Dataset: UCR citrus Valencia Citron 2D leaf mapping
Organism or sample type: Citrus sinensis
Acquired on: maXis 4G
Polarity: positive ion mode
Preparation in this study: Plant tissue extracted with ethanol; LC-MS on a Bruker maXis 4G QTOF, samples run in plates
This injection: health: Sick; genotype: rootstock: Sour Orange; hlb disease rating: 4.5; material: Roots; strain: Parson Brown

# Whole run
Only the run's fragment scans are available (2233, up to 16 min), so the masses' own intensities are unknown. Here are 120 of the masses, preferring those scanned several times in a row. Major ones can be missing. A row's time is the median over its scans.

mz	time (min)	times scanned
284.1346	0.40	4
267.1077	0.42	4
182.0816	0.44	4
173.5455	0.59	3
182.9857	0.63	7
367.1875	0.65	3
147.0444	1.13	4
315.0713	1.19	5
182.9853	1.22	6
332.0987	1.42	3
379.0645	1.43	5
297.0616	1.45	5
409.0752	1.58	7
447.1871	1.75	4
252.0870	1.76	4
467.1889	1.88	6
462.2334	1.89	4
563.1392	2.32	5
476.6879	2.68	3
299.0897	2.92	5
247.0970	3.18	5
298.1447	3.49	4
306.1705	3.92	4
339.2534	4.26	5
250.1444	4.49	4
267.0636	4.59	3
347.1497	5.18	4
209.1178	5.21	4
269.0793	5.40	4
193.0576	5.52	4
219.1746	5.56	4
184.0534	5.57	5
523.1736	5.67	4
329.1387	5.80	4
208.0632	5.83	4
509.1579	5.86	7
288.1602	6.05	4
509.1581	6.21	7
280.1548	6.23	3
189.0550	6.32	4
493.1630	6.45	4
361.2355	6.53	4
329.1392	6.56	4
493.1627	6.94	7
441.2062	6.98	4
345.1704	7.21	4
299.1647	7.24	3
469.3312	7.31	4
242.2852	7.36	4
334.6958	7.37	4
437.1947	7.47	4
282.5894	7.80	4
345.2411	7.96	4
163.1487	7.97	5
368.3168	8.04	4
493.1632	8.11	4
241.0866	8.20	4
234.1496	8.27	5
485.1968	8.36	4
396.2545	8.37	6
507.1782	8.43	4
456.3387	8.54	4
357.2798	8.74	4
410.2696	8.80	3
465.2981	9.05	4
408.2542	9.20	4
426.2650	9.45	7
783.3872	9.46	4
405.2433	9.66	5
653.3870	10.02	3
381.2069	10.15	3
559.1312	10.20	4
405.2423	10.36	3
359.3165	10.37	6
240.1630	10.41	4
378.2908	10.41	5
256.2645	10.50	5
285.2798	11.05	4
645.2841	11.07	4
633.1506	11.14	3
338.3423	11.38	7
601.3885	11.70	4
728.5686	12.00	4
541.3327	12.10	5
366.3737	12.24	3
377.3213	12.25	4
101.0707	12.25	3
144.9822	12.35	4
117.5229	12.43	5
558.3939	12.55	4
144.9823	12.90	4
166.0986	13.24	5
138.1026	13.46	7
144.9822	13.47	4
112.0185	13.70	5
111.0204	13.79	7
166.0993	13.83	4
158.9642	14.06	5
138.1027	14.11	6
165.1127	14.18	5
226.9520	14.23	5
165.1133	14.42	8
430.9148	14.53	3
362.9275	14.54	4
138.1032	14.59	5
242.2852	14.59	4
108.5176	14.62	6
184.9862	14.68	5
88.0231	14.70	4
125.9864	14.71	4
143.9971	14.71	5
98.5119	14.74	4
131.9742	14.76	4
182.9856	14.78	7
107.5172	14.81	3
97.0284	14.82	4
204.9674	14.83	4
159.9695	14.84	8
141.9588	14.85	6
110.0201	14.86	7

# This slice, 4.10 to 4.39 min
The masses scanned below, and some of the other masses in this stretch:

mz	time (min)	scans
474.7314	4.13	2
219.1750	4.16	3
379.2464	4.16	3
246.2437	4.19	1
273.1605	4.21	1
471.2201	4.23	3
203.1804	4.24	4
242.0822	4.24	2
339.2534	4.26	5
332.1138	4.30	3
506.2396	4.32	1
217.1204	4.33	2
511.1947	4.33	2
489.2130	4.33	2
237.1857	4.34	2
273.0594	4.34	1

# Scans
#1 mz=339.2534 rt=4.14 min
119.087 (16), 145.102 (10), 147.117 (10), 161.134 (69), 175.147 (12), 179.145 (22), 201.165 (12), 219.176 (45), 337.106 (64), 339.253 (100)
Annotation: Likely formula C20H34O4 ([M+H]+, ion C20H35O4+).
Fragment ions: 119.087 C9H11+; 145.102 C11H13+; 147.117 C11H15+; 161.134 C12H17+; 175.147 C13H19+; 179.145 C12H19O+; 219.176 C15H23O+; 339.253 C20H35O4+ (precursor)

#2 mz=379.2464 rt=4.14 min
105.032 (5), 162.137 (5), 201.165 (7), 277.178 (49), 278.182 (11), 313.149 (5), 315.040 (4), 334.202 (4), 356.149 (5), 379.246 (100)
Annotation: Ion formula probably C20H36NaO5+. This scan alone may not settle the call.
Fragment ions: 201.165 C15H21+; 277.178 C15H26NaO3+; 379.246 C20H36NaO5+ (precursor)

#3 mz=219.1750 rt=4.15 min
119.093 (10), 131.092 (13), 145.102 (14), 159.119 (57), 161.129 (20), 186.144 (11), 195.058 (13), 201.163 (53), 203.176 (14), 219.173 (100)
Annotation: Ion formula probably C15H23O+.

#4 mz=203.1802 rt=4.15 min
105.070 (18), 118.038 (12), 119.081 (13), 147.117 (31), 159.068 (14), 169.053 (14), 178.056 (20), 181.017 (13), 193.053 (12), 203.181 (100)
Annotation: Ion formula probably C15H23+.

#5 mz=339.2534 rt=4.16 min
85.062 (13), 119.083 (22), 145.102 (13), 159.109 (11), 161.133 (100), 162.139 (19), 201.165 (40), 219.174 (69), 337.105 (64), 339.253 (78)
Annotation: Ion formula probably C20H35O4+.
Fragment ions: 145.102 C11H13+; 161.133 C12H17+; 219.174 C15H23O+; 339.253 C20H35O4+ (precursor)

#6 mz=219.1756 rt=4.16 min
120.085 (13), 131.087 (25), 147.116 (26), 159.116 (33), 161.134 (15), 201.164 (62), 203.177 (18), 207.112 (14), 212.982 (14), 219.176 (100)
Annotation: Ion formula probably C15H23O+.

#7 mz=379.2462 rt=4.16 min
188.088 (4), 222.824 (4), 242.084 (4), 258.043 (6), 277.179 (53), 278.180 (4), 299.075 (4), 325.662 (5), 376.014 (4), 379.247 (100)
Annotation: Ion formula probably C20H36NaO5+. This scan alone may not settle the call.

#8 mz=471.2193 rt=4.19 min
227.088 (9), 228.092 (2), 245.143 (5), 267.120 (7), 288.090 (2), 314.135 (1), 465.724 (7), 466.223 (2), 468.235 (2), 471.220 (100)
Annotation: Ion formula probably C21H36NaO10+. This scan alone may not settle the call.

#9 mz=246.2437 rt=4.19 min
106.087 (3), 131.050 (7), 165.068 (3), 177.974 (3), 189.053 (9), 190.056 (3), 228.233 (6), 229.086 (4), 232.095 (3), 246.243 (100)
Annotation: Composition C14H32NO2+; not identified further. This scan alone may not settle the call.

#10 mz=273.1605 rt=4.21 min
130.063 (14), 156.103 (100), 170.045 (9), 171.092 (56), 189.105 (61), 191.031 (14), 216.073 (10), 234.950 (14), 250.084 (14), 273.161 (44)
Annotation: Ion formula probably C16H21N2O2+.
Fragment ions: 156.103 C8H14NO2+; 171.092 C11H11N2+; 273.161 C16H21N2O2+ (precursor)

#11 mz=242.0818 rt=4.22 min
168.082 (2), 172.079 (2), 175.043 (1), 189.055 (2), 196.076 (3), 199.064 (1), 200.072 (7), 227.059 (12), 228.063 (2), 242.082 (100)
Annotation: Likely formula C14H11NO3 ([M+H]+, ion C14H12NO3+). Class: Quinolines and derivatives.
Ranked candidates for C14H11NO3 [M+H]+: 1,3-dihydroxy-N-methylacridone, Cn1c2ccccc2c(=O)c2c(O)cc(O)cc21 (0.49); 3,8-dihydroxy-5-methylphenanthridin-6-one, Cn1c(=O)c2cc(O)ccc2c2ccc(O)cc21 (0.06); 1,3-dihydroxy-8-methyl-10H-acridin-9-one, Cc1cccc2[nH]c3cc(O)cc(O)c3c(=O)c12 (0.05); none of these (0.40)
Fragment ions: 168.082 C12H10N+; 189.055 C11H9O3+; 196.076 C13H10NO+; 200.072 C12H10NO2+; 242.082 C14H12NO3+ (precursor)

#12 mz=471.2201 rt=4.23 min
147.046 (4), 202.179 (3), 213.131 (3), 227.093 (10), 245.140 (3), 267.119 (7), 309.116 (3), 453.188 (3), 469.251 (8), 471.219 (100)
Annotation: Composition C21H36NaO10+; not identified further. This scan alone may not settle the call.

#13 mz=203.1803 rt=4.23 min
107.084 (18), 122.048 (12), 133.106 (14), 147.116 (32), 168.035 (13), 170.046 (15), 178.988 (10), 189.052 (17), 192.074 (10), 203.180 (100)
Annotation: Ion formula probably C15H23+.

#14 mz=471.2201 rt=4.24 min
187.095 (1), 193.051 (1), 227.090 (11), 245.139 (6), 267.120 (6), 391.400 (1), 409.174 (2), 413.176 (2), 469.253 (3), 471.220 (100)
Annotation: Likely formula C21H36O10 ([M+Na]+, ion C21H36NaO10+). This scan alone may not settle the call.
Fragment ions: 187.095 C7H16NaO4+; 193.051 C10H9O4+; 267.120 C12H20NaO5+; 413.176 C18H30NaO9+; 471.220 C21H36NaO10+ (precursor)

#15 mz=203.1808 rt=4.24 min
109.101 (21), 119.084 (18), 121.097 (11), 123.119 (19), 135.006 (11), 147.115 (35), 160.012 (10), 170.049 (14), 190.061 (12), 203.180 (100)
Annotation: Ion formula probably C15H23+. This scan alone may not settle the call.

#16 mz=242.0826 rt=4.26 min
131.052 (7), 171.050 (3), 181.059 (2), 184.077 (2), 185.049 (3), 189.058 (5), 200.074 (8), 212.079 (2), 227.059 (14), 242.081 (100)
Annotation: Composition C14H12NO3+; not identified further. This scan alone may not settle the call.

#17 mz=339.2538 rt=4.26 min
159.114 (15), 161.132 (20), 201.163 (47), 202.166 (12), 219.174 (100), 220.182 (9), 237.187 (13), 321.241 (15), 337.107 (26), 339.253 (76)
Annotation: Ion formula probably C20H35O4+. This scan alone may not settle the call.
Fragment ions: 161.132 C12H17+; 219.174 C15H23O+; 237.187 C15H25O2+; 321.241 C20H33O3+; 339.253 C20H35O4+ (precursor)

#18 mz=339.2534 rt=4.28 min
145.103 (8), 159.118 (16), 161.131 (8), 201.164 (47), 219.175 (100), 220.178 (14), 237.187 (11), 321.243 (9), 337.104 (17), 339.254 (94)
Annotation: Likely formula C20H34O4 ([M+H]+, ion C20H35O4+).
Fragment ions: 145.103 C11H13+; 159.118 C12H15+; 219.175 C15H23O+; 237.187 C15H25O2+; 321.243 C20H33O3+; 339.254 C20H35O4+ (precursor)

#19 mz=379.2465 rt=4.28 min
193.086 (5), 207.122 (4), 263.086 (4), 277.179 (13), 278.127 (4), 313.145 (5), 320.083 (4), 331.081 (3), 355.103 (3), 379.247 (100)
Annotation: Ion formula probably C20H36NaO5+. This scan alone may not settle the call.

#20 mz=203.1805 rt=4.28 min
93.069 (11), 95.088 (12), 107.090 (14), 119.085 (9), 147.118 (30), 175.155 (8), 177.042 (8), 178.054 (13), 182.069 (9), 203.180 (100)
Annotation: Ion formula probably C15H23+. This scan alone may not settle the call.

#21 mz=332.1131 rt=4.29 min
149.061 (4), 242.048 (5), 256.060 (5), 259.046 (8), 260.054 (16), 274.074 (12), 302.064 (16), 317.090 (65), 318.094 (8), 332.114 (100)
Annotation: Likely formula C17H17NO6 ([M+H]+, ion C17H18NO6+). Class: Quinolines and derivatives.
Fragment ions: 149.061 C9H9O2+; 242.048 C13H8NO4+; 256.060 C14H10NO4+; 260.054 C13H10NO5+; 274.074 C14H12NO5+; 302.064 C15H12NO6+; 332.114 C17H18NO6+ (precursor)

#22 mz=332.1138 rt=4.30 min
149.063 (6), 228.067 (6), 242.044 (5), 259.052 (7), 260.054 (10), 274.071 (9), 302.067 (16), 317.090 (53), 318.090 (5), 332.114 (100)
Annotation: Likely formula C17H17NO6 ([M+H]+, ion C17H18NO6+). Class: Quinolines and derivatives.
Fragment ions: 228.067 C13H10NO3+; 242.044 C13H8NO4+; 260.054 C13H10NO5+; 274.071 C14H12NO5+; 302.067 C15H12NO6+; 332.114 C17H18NO6+ (precursor)

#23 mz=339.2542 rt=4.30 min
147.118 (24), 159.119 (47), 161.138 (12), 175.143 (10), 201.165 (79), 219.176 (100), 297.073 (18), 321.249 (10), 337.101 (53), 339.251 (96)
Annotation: Ion formula probably C20H35O4+.

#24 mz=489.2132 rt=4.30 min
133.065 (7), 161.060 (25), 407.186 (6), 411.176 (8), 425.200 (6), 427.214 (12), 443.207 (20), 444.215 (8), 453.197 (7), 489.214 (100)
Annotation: Ion formula probably C26H33O9+.
Ranked candidates for C26H32O9 [M+H]+: Ichangin, CC(C)(O)C1CC(=O)C2(C)C(CCC3(C)C(c4ccoc4)OC(=O)C4OC432)C12COC(=O)CC2O (0.19); isolimonoic acid, CC1(C)OCC2(C(O)CC(=O)O)C1CC(=O)C1(C)C2CCC2(C)C(c3ccoc3)OC(=O)C3OC321 (0.07); Limonoate A-ring-lactone, CC1(C)OC2CC(=O)OCC23C1CC(=O)C1(C)C3CCC(C)(C(O)c2ccoc2)C12OC2C(=O)O (0.04); none of these (0.70)
Fragment ions: 133.065 C9H9O+; 161.060 C10H9O2+; 407.186 C25H27O5+; 425.200 C25H29O6+; 427.214 C25H31O6+; 443.207 C25H31O7+; 489.214 C26H33O9+ (precursor)

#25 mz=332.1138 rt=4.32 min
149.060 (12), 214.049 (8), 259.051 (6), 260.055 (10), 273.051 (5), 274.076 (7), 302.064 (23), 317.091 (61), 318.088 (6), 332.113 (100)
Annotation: Likely formula C17H17NO6 ([M+H]+, ion C17H18NO6+). Class: Quinolines and derivatives.
Fragment ions: 149.060 C9H9O2+; 214.049 C12H8NO3+; 260.055 C13H10NO5+; 302.064 C15H12NO6+; 332.113 C17H18NO6+ (precursor)

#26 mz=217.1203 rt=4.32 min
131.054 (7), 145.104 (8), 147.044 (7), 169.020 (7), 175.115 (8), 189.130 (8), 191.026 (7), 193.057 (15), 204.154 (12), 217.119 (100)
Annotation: Composition C12H18NaO2+; not identified further. This ion alone may not settle the call.

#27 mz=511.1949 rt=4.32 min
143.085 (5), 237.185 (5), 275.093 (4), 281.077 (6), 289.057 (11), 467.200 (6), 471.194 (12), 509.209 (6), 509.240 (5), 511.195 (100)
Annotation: Ion formula probably C26H32NaO9+. This scan alone may not settle the call.
Fragment ions: 275.093 C15H15O5+; 281.077 C15H14NaO4+; 289.057 C11H13O9+; 511.195 C26H32NaO9+ (precursor)

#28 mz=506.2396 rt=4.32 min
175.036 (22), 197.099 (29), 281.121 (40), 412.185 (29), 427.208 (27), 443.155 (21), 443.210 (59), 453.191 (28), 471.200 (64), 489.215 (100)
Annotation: Ion formula probably C26H36NO9+.
Ranked candidates for C26H32O9 [M+NH4]+: isolimonoic acid, CC1(C)OCC2(C(O)CC(=O)O)C1CC(=O)C1(C)C2CCC2(C)C(c3ccoc3)OC(=O)C3OC321 (0.12); Limonoate A-ring-lactone, CC1(C)OC2CC(=O)OCC23C1CC(=O)C1(C)C3CCC(C)(C(O)c2ccoc2)C12OC2C(=O)O (0.03); none of these (0.85)
Fragment ions: 443.210 C25H31O7+; 453.191 C26H29O7+; 471.200 C26H31O8+; 489.215 C26H33O9+

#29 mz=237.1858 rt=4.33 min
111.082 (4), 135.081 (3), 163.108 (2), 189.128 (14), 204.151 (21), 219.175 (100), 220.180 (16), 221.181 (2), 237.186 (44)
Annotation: Likely formula C15H24O2 ([M+H]+, ion C15H25O2+). Class: Prenol lipids.
Ranked candidates for C15H24O2 [M+H]+: CC1=CC2C(CC1=O)C(C)CC(O)C2C(C)C (0.24); Carissone, CC1=C2CC(C(C)(C)O)CCC2(C)CCC1=O (0.21); 11-hydroxyeremophil-1(10)-en-2-one, CC1CC(=O)C=C2CCC(C(C)(C)O)CC21C (0.04); CC1CC(=O)C2=C1CC(C(C)(C)O)CCC2C (0.03); none of these (0.48)
Fragment ions: 189.128 C13H17O+; 219.175 C15H23O+; 237.186 C15H25O2+ (precursor)

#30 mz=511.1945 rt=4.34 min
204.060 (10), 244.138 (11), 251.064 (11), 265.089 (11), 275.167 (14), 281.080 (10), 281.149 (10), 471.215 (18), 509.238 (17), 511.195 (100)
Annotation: Ion formula probably C26H32NaO9+. This scan alone may not settle the call.

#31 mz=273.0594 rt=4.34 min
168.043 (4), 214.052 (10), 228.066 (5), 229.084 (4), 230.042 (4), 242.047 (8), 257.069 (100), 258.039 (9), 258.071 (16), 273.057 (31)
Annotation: Formula candidates: C11H13O8+ 0.38. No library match.

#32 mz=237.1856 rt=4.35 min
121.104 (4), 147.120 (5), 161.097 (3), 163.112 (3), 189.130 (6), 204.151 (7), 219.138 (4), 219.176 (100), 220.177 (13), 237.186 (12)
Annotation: Composition C15H25O2+; not identified further. This scan alone may not settle the call.
Fragment ions: 189.130 C13H17O+; 219.176 C15H23O+; 237.186 C15H25O2+ (precursor)

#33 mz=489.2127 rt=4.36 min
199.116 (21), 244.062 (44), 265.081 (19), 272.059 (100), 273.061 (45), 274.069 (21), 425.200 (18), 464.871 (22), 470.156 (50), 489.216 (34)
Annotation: Composition C26H33O9+; not identified further. This scan alone may not settle the call. Much of the strong signal is not assigned to this ion.

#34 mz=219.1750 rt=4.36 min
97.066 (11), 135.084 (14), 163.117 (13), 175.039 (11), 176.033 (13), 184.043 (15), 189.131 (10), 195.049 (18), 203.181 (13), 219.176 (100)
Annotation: Ion formula probably C15H23O+.

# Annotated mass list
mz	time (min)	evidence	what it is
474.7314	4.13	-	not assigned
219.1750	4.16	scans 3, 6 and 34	tentatively C15H23O+
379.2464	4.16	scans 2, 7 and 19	tentatively C20H36NaO5+
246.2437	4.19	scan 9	probably C14H32NO2+
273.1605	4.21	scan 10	tentatively C16H21N2O2+
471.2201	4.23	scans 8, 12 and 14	probably C21H36O10 [M+Na]+
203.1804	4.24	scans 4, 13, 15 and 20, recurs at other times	tentatively C15H23+ (perhaps background, or a peak's tail)
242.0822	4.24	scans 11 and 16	probably C14H11NO3 [M+H]+
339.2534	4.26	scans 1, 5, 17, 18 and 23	probably C20H34O4 [M+H]+
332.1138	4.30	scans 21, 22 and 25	probably C17H17NO6 [M+H]+
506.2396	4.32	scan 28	tentatively C26H36NO9+
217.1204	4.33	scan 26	probably C12H18NaO2+
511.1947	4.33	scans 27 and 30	tentatively C26H32NaO9+
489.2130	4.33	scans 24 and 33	tentatively C26H33O9+
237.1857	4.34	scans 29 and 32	probably C15H24O2 [M+H]+
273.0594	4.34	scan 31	not assigned